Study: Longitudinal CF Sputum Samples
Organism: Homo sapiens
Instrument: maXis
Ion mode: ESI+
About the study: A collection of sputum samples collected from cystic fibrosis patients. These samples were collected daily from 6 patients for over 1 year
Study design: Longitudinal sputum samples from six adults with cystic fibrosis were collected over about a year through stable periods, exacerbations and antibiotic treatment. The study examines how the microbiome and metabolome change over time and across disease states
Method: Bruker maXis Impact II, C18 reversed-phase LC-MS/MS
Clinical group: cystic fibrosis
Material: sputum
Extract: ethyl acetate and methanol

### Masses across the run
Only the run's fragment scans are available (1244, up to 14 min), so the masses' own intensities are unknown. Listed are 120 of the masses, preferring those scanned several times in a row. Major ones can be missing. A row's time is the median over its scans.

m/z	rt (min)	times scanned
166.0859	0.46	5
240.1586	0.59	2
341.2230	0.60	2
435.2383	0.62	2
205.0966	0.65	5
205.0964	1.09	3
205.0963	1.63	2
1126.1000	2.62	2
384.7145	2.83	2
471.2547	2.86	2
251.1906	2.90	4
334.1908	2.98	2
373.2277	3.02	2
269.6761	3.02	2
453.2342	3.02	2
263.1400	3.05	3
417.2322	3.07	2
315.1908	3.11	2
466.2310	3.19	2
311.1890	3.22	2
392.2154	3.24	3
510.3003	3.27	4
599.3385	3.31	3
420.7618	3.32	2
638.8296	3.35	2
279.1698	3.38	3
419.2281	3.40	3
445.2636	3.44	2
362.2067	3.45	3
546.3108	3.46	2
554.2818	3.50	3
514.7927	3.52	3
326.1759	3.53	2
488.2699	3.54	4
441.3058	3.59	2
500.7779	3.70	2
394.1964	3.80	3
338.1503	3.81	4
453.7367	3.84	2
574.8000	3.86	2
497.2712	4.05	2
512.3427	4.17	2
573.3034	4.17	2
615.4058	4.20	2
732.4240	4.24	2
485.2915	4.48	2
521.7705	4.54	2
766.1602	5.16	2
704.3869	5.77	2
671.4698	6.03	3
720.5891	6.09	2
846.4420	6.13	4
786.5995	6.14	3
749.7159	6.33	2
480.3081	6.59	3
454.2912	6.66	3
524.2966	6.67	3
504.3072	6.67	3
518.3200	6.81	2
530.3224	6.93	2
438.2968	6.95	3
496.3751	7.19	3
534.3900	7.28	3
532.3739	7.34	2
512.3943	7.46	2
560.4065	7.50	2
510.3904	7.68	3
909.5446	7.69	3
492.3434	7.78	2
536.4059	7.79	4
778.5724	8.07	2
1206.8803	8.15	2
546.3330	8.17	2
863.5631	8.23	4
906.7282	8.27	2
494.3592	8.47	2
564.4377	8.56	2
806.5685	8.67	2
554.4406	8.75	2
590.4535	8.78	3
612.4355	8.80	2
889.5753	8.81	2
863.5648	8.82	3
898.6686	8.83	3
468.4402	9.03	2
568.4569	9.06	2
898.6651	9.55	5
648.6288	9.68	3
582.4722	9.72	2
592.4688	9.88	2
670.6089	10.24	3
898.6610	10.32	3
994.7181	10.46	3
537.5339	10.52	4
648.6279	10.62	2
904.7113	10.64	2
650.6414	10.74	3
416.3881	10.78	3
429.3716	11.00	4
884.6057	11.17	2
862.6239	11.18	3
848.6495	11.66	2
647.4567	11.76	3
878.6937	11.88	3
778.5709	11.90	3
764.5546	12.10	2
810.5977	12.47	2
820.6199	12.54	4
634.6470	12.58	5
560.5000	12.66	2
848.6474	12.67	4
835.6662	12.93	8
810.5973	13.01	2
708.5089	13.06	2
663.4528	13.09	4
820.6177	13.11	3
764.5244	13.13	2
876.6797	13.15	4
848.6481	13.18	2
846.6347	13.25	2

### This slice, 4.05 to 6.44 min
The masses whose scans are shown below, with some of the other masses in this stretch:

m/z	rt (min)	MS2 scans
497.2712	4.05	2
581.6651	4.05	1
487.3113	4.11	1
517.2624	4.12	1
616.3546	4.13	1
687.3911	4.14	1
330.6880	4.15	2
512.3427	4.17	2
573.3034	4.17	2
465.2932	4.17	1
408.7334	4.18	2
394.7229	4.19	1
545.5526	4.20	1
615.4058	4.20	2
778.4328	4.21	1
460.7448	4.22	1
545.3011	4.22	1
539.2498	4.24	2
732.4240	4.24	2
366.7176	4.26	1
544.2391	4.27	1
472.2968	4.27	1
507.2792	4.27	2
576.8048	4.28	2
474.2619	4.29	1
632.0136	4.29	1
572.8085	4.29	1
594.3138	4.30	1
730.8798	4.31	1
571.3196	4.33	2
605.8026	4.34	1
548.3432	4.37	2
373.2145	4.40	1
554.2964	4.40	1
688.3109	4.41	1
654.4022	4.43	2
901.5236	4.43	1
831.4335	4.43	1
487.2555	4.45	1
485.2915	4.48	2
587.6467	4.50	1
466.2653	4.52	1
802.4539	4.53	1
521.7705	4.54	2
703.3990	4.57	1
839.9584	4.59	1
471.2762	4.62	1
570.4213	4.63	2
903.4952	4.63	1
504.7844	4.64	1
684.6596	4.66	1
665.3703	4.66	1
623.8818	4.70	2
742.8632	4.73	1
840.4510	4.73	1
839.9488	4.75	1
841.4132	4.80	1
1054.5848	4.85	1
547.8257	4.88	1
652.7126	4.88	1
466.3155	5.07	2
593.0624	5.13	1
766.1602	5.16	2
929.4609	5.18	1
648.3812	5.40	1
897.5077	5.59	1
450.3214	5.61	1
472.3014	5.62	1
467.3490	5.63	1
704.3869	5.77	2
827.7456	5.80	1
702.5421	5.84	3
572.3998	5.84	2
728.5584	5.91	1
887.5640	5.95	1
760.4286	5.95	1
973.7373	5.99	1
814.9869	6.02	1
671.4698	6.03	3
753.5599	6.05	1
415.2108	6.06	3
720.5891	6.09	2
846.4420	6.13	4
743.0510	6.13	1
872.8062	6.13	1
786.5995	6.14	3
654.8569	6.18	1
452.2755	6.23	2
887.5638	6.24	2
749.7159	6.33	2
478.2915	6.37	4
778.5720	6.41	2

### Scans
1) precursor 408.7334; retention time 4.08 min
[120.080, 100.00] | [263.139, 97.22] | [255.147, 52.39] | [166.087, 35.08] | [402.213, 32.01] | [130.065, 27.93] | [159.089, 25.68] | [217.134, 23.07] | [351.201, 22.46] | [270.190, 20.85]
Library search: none. Formula: undetermined. By mass alone: 130.065 C9H8N+, 120.080 C8H10N+.

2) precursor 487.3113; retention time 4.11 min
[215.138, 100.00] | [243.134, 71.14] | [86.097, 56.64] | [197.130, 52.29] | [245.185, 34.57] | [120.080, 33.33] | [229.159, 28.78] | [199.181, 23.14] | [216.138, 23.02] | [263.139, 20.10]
Ion C23H43N4O7+, likely [M+H]+ of C23H42N4O7; structure open.
Annotated peaks: 263.139 = C14H19N2O3+ | 245.185 = C12H25N2O3+ | 243.134 = C11H19N2O4+ | 229.159 = C16H21O+ | 215.138 = C10H19N2O3+ | 199.181 = C11H23N2O+ | 120.080 = C8H10N+ | 86.097 = C5H12N+

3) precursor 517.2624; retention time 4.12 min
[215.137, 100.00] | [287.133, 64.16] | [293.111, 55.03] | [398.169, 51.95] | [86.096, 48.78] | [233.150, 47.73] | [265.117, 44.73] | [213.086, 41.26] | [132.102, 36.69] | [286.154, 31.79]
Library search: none. Formula: undetermined. By mass alone: 132.102 C6H14NO2+, 86.096 C5H12N+.

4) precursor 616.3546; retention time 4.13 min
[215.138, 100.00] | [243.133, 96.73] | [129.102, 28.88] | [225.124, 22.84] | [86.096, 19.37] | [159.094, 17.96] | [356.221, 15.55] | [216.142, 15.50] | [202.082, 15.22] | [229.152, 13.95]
Ion C28H50N5O10+, likely [M+H]+ of C28H49N5O10; structure open.
Annotated peaks: 243.133 = C11H19N2O4+ | 225.124 = C11H17N2O3+ | 215.138 = C10H19N2O3+ | 202.082 = C7H12N3O4+ | 129.102 = C6H13N2O+ | 86.096 = C5H12N+

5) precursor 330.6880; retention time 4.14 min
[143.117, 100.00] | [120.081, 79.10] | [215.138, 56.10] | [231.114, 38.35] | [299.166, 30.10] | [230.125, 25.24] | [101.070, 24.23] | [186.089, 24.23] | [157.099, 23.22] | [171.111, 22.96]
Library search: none. Formula: undetermined.

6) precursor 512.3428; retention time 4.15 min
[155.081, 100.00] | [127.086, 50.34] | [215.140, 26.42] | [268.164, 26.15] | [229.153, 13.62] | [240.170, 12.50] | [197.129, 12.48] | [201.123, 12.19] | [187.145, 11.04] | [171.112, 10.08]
Ion C25H46N5O6+, likely [M+H]+ of C25H45N5O6; structure open.
Annotated peaks: 240.170 = C12H22N3O2+ | 201.123 = C9H17N2O3+ | 197.129 = C10H17N2O2+ | 171.112 = C8H15N2O2+ | 155.081 = C7H11N2O2+ | 127.086 = C6H11N2O+

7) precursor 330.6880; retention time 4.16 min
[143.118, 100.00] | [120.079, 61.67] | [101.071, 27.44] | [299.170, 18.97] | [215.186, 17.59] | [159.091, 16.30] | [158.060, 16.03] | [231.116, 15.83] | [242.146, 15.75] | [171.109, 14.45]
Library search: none. Formula: undetermined. By mass alone: 101.071 C4H9N2O+.

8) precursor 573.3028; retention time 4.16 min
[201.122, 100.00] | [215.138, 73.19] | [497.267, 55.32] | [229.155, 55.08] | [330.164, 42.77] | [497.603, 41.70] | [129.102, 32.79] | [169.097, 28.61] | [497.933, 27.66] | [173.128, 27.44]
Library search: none. Formula: undetermined. By mass alone: 173.128 C8H17N2O2+, 169.097 C8H13N2O2+, 129.102 C6H13N2O+.

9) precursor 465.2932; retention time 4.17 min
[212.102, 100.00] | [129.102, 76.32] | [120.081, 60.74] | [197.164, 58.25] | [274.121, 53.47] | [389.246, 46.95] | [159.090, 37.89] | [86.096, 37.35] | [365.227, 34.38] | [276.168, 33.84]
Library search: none. Formula: undetermined. By mass alone: 120.081 C8H10N+, 86.096 C5H12N+.

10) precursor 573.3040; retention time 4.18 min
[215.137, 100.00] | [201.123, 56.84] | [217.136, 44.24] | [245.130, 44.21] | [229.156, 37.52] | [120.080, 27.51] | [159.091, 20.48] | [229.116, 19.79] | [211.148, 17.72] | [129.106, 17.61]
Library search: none. Formula: undetermined. By mass alone: 159.091 C10H11N2+, 120.080 C8H10N+.

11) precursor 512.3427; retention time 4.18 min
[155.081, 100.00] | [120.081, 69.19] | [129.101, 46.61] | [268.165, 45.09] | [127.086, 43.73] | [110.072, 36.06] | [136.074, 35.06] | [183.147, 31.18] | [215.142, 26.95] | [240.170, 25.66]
Ion C25H46N5O6+, likely [M+H]+ of C25H45N5O6; structure open. A better scan would help confirm this.
Annotated peaks: 268.165 = C13H22N3O3+ | 240.170 = C12H22N3O2+ | 215.142 = C15H19O+ | 155.081 = C7H11N2O2+ | 136.074 = C6H8N4+• | 127.086 = C6H11N2O+ | 120.081 = C8H10N+ | 110.072 = C5H8N3+

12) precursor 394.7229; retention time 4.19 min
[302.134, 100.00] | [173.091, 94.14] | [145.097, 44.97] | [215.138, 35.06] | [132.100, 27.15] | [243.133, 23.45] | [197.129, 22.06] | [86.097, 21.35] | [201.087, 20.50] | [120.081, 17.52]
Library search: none. Formula: undetermined. By mass alone: 173.091 C7H13N2O3+, 145.097 C6H13N2O2+, 120.081 C8H10N+, 86.097 C5H12N+.

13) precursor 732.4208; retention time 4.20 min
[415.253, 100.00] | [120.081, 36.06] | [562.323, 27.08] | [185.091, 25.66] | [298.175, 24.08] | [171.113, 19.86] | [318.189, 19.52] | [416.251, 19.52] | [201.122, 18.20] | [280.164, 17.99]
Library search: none. Formula: undetermined. By mass alone: 120.081 C8H10N+.

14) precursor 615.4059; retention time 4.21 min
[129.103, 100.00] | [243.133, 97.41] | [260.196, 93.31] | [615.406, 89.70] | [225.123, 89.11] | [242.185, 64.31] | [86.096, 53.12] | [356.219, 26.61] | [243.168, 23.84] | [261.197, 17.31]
Ion C29H55N6O8+, likely [M+H]+ of C29H54N6O8; structure open.
Annotated peaks: 615.406 = precursor | 356.219 = C19H32O6+• | 260.196 = C12H26N3O3+ | 243.133 = C11H19N2O4+ | 225.123 = C11H17N2O3+ | 86.096 = C5H12N+

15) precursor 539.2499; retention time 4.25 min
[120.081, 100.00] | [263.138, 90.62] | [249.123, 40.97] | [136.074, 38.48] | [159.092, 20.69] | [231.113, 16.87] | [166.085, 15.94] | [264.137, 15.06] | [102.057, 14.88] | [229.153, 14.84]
Best ion formula, uncertain: C28H35N4O7+. A better scan would help confirm this.
Annotated peaks: 264.137 = C18H18NO+ | 263.138 = C14H19N2O3+ | 249.123 = C13H17N2O3+ | 231.113 = C13H15N2O2+ | 166.085 = C7H10N4O+• | 159.092 = C10H11N2+ | 120.081 = C8H10N+

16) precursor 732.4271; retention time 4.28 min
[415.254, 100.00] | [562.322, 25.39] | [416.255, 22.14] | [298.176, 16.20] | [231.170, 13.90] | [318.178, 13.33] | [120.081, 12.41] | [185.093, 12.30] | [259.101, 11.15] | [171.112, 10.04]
Ion C36H58N7O9+, likely [M+H]+ of C36H57N7O9; structure open.
Annotated peaks: 562.322 = C28H44N5O7+ | 415.254 = C19H35N4O6+ | 259.101 = C8H19O9+ | 231.170 = C11H23N2O3+ | 171.112 = C8H15N2O2+ | 120.081 = C8H10N+

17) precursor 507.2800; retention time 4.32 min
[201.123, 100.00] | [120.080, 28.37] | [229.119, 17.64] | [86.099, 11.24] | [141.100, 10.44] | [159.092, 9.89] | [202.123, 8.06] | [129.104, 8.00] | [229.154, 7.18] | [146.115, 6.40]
Ion C25H39N4O7+, likely [M+H]+ of C25H38N4O7; structure open.
Annotated peaks: 229.154 = C11H21N2O3+ | 201.123 = C9H17N2O3+ | 159.092 = C10H11N2+ | 120.080 = C8H10N+
Ranked candidates for C25H38N4O7 [M+H]+: 0.14 CC(C)CC(NC(=O)C(NC(=O)C(N)CCC(=O)O)C(C)C)C(=O)NC(Cc1ccccc1)C(=O)O | 0.03 CCC(C)C(NC(=O)C(NC(=O)C(N)CCC(=O)O)C(C)C)C(=O)NC(Cc1ccccc1)C(=O)O (in silico) | 0.83 not listed

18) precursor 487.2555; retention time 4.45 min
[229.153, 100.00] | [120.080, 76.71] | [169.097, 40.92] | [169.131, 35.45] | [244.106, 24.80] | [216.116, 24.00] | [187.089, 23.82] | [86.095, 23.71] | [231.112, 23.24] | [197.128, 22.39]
Best ion formula, uncertain: C25H35N4O6+. A better scan would help confirm this.

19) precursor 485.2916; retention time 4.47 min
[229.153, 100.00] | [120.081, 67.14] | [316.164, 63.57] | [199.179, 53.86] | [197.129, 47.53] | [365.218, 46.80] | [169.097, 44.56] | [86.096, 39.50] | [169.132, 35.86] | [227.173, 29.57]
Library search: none. Formula: undetermined. By mass alone: 169.097 C8H13N2O2+, 120.081 C8H10N+, 86.096 C5H12N+.

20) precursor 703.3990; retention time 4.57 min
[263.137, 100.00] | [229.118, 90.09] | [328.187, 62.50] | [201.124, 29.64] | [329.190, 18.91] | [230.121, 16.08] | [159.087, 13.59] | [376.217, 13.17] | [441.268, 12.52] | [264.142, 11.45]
Ion C35H55N6O9+, likely [M+H]+ of C35H54N6O9; structure open.
Annotated peaks: 376.217 = C15H30N5O6+ | 328.187 = C15H26N3O5+ | 263.137 = C12H17N5O2+• | 229.118 = C10H17N2O4+ | 159.087 = C5H11N4O2+

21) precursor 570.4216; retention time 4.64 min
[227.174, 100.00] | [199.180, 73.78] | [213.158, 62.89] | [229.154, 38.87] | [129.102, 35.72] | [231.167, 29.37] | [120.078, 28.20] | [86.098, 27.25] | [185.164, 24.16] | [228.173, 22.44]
Best ion formula, uncertain: C29H56N5O6+.
Annotated peaks: 229.154 = C11H21N2O3+ | 227.174 = C12H23N2O2+ | 199.180 = C11H23N2O+ | 185.164 = C10H21N2O+ | 129.102 = C6H13N2O+

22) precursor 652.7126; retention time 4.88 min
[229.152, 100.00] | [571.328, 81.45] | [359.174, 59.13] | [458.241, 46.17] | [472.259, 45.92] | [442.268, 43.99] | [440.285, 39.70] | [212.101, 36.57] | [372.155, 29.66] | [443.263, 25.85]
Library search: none. Formula: undetermined.

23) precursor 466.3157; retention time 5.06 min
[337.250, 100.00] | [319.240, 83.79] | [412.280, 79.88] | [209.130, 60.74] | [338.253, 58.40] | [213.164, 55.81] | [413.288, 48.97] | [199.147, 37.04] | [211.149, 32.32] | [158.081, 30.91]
Likely glycocholic acid, CC(CCC(=O)NCC(=O)O)C1CCC2C3C(O)CC4CC(O)CCC4(C)C3CC(O)C12C (C26H43NO6, [M+H]+).

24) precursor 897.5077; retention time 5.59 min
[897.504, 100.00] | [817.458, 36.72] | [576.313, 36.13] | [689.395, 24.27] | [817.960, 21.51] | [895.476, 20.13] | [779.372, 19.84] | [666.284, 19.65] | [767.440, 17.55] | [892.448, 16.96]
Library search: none. Formula: undetermined.

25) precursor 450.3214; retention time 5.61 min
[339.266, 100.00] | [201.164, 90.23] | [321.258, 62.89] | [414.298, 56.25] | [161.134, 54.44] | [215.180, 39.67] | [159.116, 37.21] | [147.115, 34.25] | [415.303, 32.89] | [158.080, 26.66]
Tentative: Glycoursodeoxycholic acid (C26H43NO5, [M+H]+), CC(CCC(=O)NCC(=O)O)C1CCC2C3C(O)CC4CC(O)CCC4(C)C3CCC12C, or a close isomer. Ambiguous: glycodeoxycholic acid (CC(CCC(=O)NCC(=O)O)C1CCC2C3CCC4CC(O)CCC4(C)C3CC(O)C12C) fits too.
Annotated peaks: 414.298 = C26H40NO3+ | 339.266 = C24H35O+ | 321.258 = C24H33+ | 201.164 = C15H21+ | 159.116 = C12H15+ | 158.080 = C7H12NO3+

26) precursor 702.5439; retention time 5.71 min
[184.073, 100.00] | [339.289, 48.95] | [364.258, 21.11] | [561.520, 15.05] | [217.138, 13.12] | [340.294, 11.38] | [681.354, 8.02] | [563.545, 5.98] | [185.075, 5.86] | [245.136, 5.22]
Ion formula C39H77NO7P+; adduct and structure open. A better scan would help confirm this.
Annotated peaks: 339.289 = C21H39O3+ | 184.073 = C5H15NO4P+

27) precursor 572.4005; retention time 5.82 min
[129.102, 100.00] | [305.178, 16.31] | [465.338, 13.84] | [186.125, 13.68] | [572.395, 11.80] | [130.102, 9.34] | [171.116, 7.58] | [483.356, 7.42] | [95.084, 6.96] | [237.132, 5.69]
Best ion formula, uncertain: C28H54N5O7+. A better scan would help confirm this.
Annotated peaks: 572.395 = precursor | 305.178 = C21H23NO+• | 171.116 = C13H15+ | 129.102 = C6H13N2O+

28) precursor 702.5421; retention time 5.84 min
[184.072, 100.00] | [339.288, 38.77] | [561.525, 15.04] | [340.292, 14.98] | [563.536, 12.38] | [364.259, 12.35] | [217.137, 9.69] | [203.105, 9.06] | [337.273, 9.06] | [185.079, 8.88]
Best ion formula, uncertain: C39H77NO7P+.
Annotated peaks: 561.525 = C37H69O3+ | 364.259 = C18H39NO4P+ | 339.288 = C21H39O3+ | 337.273 = C21H37O3+ | 203.105 = C13H15O2+

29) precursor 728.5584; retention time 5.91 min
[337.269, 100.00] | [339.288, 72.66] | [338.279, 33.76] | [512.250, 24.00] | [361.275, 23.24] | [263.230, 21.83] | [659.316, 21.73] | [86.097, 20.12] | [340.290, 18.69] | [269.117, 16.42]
Best ion formula, uncertain: C41H79NO7P+. A better scan would help confirm this.

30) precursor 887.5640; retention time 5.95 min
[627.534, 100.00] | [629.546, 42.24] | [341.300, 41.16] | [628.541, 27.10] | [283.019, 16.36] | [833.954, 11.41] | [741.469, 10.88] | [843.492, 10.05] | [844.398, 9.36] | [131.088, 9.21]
Ion C47H84O13P+, likely [M+H]+ of C47H83O13P; structure open. Likely class: Glycerophospholipids.
Annotated peaks: 741.469 = C40H70O10P+ | 628.541 = C41H72O4+• | 627.534 = C41H71O4+

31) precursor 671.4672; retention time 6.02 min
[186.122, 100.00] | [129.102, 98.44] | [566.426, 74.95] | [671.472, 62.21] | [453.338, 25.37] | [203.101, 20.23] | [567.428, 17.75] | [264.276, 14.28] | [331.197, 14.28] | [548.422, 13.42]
Ion C33H63N6O8+, likely [M+H]+ of C33H62N6O8; structure open. A better scan would help confirm this.
Annotated peaks: 671.472 = precursor | 566.426 = C30H56N5O5+ | 453.338 = C19H45N6O6+ | 331.197 = C14H27N4O5+ | 129.102 = C6H13N2O+

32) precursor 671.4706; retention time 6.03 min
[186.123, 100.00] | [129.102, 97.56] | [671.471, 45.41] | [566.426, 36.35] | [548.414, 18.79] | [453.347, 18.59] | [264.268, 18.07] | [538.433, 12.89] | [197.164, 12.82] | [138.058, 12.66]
Ion C33H63N6O8+, likely [M+H]+ of C33H62N6O8; structure open.
Annotated peaks: 671.471 = precursor | 566.426 = C30H56N5O5+ | 264.268 = C18H34N+ | 197.164 = C11H21N2O+ | 186.123 = C8H16N3O2+ | 129.102 = C6H13N2O+

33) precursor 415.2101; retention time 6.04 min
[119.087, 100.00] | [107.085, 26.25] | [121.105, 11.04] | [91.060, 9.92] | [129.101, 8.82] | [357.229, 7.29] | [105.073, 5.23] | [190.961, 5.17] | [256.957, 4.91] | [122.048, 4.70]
Ion formula C24H31O6+; adduct and structure open.

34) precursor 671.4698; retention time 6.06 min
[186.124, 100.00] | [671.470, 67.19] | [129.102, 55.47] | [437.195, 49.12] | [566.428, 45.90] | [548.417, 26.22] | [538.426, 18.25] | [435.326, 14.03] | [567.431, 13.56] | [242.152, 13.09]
Ion C33H63N6O8+, likely [M+H]+ of C33H62N6O8; structure open. A better scan would help confirm this.
Annotated peaks: 671.470 = precursor | 186.124 = C8H16N3O2+ | 129.102 = C6H13N2O+

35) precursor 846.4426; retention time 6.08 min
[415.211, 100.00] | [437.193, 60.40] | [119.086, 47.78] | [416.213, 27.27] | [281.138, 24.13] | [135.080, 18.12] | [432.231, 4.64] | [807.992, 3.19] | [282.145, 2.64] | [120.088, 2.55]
Best ion formula, uncertain: C48H64NO12+. Another ion of the same compound would help confirm this.
Annotated peaks: 432.231 = C31H30NO+ | 415.211 = C24H31O6+ | 281.138 = C15H21O5+ | 135.080 = C9H11O+ | 119.086 = C9H11+

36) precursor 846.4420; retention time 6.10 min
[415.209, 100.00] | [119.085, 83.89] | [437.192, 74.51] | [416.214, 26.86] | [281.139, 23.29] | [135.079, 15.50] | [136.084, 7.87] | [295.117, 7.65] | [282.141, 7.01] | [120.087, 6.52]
Tentatively Austinoneol, C=C1C2(C)CC3=C(C)C4(C=CC(=O)OC4(C)C)CCC3(C)C1(C(=O)OC)C(=O)C2O or a related isomer (C24H30O6, [2M+NH4]+). Another ion of the same compound would help confirm this.
Annotated peaks: 415.209 = C24H31O6+ | 295.117 = C15H19O6+ | 281.139 = C15H21O5+ | 119.085 = C9H11+

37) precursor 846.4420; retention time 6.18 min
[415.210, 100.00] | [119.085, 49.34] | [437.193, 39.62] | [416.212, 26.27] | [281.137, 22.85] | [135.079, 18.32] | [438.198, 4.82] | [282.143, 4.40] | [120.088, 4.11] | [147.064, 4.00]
Best ion formula, uncertain: C48H64NO12+. Another ion of the same compound would help confirm this.
Annotated peaks: 437.193 = C26H29O6+ | 415.210 = C24H31O6+ | 281.137 = C15H21O5+ | 147.064 = C6H11O4+ | 135.079 = C9H11O+ | 119.085 = C9H11+

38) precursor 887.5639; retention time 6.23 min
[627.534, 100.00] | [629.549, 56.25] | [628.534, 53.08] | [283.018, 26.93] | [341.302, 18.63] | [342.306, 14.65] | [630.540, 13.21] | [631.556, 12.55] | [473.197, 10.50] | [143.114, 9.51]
Likely the lipid PI 38:4 (C47H83O13P, [M+H]+).
Annotated peaks: 629.549 = C41H73O4+ | 627.534 = C41H71O4+

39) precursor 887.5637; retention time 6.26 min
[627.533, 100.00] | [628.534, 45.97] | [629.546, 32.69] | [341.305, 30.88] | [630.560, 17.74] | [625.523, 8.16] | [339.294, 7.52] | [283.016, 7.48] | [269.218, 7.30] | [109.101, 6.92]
Likely the lipid PI 38:4 (C47H83O13P, [M+H]+).
Annotated peaks: 627.533 = C41H71O4+ | 341.305 = C21H41O3+ | 283.016 = C15H8O4P+ | 109.101 = C8H13+

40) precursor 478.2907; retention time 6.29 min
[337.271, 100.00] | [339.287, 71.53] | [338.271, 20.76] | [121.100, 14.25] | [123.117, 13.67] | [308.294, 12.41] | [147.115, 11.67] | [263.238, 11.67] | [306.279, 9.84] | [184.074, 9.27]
Ion formula C23H45NO7P+; adduct and structure open.

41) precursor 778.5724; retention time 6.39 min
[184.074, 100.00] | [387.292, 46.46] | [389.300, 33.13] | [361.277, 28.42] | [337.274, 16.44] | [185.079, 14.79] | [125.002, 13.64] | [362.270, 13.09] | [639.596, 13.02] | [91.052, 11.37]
Best ion formula, uncertain: C45H81NO7P+.

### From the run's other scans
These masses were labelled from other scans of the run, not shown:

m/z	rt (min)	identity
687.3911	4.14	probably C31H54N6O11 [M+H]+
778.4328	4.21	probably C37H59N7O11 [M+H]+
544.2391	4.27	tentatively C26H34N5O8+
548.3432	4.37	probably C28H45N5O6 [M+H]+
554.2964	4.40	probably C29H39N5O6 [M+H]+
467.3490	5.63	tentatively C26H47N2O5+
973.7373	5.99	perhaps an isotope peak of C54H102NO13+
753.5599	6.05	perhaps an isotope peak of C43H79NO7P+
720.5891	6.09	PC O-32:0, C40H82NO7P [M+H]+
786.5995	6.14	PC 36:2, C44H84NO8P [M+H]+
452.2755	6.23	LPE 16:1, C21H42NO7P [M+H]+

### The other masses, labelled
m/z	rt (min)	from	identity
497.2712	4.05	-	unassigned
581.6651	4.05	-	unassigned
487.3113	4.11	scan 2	probably C23H42N4O7 [M+H]+
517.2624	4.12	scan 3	unassigned
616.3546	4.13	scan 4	probably C28H49N5O10 [M+H]+
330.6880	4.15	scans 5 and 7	unassigned
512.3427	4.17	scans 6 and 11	probably C25H45N5O6 [M+H]+
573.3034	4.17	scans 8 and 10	unassigned
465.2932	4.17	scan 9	unassigned
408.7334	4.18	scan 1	unassigned
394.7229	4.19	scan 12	unassigned
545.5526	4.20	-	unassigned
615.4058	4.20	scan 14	probably C29H54N6O8 [M+H]+
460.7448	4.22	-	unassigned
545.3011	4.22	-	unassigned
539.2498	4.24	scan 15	tentatively C28H35N4O7+
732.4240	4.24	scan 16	probably C36H57N7O9 [M+H]+
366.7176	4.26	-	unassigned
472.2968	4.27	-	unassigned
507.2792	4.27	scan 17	probably C25H38N4O7 [M+H]+
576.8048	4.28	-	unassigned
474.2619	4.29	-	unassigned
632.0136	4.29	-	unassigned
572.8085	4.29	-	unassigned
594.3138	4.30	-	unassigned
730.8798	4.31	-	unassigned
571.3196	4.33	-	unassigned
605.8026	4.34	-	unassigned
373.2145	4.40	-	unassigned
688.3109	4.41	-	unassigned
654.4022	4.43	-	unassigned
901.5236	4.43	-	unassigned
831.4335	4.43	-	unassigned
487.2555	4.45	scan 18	tentatively C25H35N4O6+
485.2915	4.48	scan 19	unassigned
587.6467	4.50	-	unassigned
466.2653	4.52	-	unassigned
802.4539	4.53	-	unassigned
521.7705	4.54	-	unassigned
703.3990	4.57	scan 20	probably C35H54N6O9 [M+H]+
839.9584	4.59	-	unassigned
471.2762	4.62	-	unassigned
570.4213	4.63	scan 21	tentatively C29H56N5O6+
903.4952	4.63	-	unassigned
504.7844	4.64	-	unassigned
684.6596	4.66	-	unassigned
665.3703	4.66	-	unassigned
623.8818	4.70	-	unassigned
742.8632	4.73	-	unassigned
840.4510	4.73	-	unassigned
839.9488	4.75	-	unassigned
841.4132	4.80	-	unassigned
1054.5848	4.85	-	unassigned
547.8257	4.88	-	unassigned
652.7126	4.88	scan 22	unassigned
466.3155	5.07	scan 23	likely glycocholic acid, C26H43NO6 [M+H]+
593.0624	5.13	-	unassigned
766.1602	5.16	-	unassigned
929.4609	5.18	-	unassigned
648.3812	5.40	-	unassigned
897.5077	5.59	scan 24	unassigned
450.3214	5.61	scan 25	tentatively Glycoursodeoxycholic acid or an isomer, C26H43NO5 [M+H]+
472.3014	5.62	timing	probably [M+Na]+ of the molecule that gives 450.3214 (tentatively Glycoursodeoxycholic acid or an isomer)
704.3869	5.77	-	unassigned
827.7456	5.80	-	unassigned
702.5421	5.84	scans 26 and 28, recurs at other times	probably C39H77NO7P+ (perhaps background, or a peak's tail)
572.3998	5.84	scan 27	tentatively C28H54N5O7+
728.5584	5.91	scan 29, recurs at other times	tentatively C41H79NO7P+ (perhaps background, or a peak's tail)
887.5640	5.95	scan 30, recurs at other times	probably C47H83O13P [M+H]+ (perhaps background, or a peak's tail)
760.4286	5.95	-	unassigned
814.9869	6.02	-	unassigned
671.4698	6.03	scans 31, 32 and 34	probably C33H62N6O8 [M+H]+
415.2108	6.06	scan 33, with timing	probably [M+H]+ of the molecule that gives 846.4420 (tentatively Austinoneol or an isomer)
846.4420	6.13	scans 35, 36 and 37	tentatively Austinoneol or an isomer, C24H30O6 [2M+NH4]+
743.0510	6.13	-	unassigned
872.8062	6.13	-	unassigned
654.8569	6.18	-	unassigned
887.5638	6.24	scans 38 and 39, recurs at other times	likely PI 38:4, C47H83O13P [M+H]+ (perhaps background, or a peak's tail)
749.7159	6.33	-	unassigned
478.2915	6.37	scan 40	probably C23H45NO7P+
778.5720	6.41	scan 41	tentatively C45H81NO7P+

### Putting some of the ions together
- At 5.61 min, 2 masses probably come from one molecule, tentatively Glycoursodeoxycholic acid or an isomer (C26H43NO5): 450.3214 [M+H]+ and 472.3014 [M+Na]+.
- At 6.13 min, 2 masses probably come from one molecule, tentatively Austinoneol or an isomer (C24H30O6): 846.4420 [2M+NH4]+ and 415.2108 [M+H]+.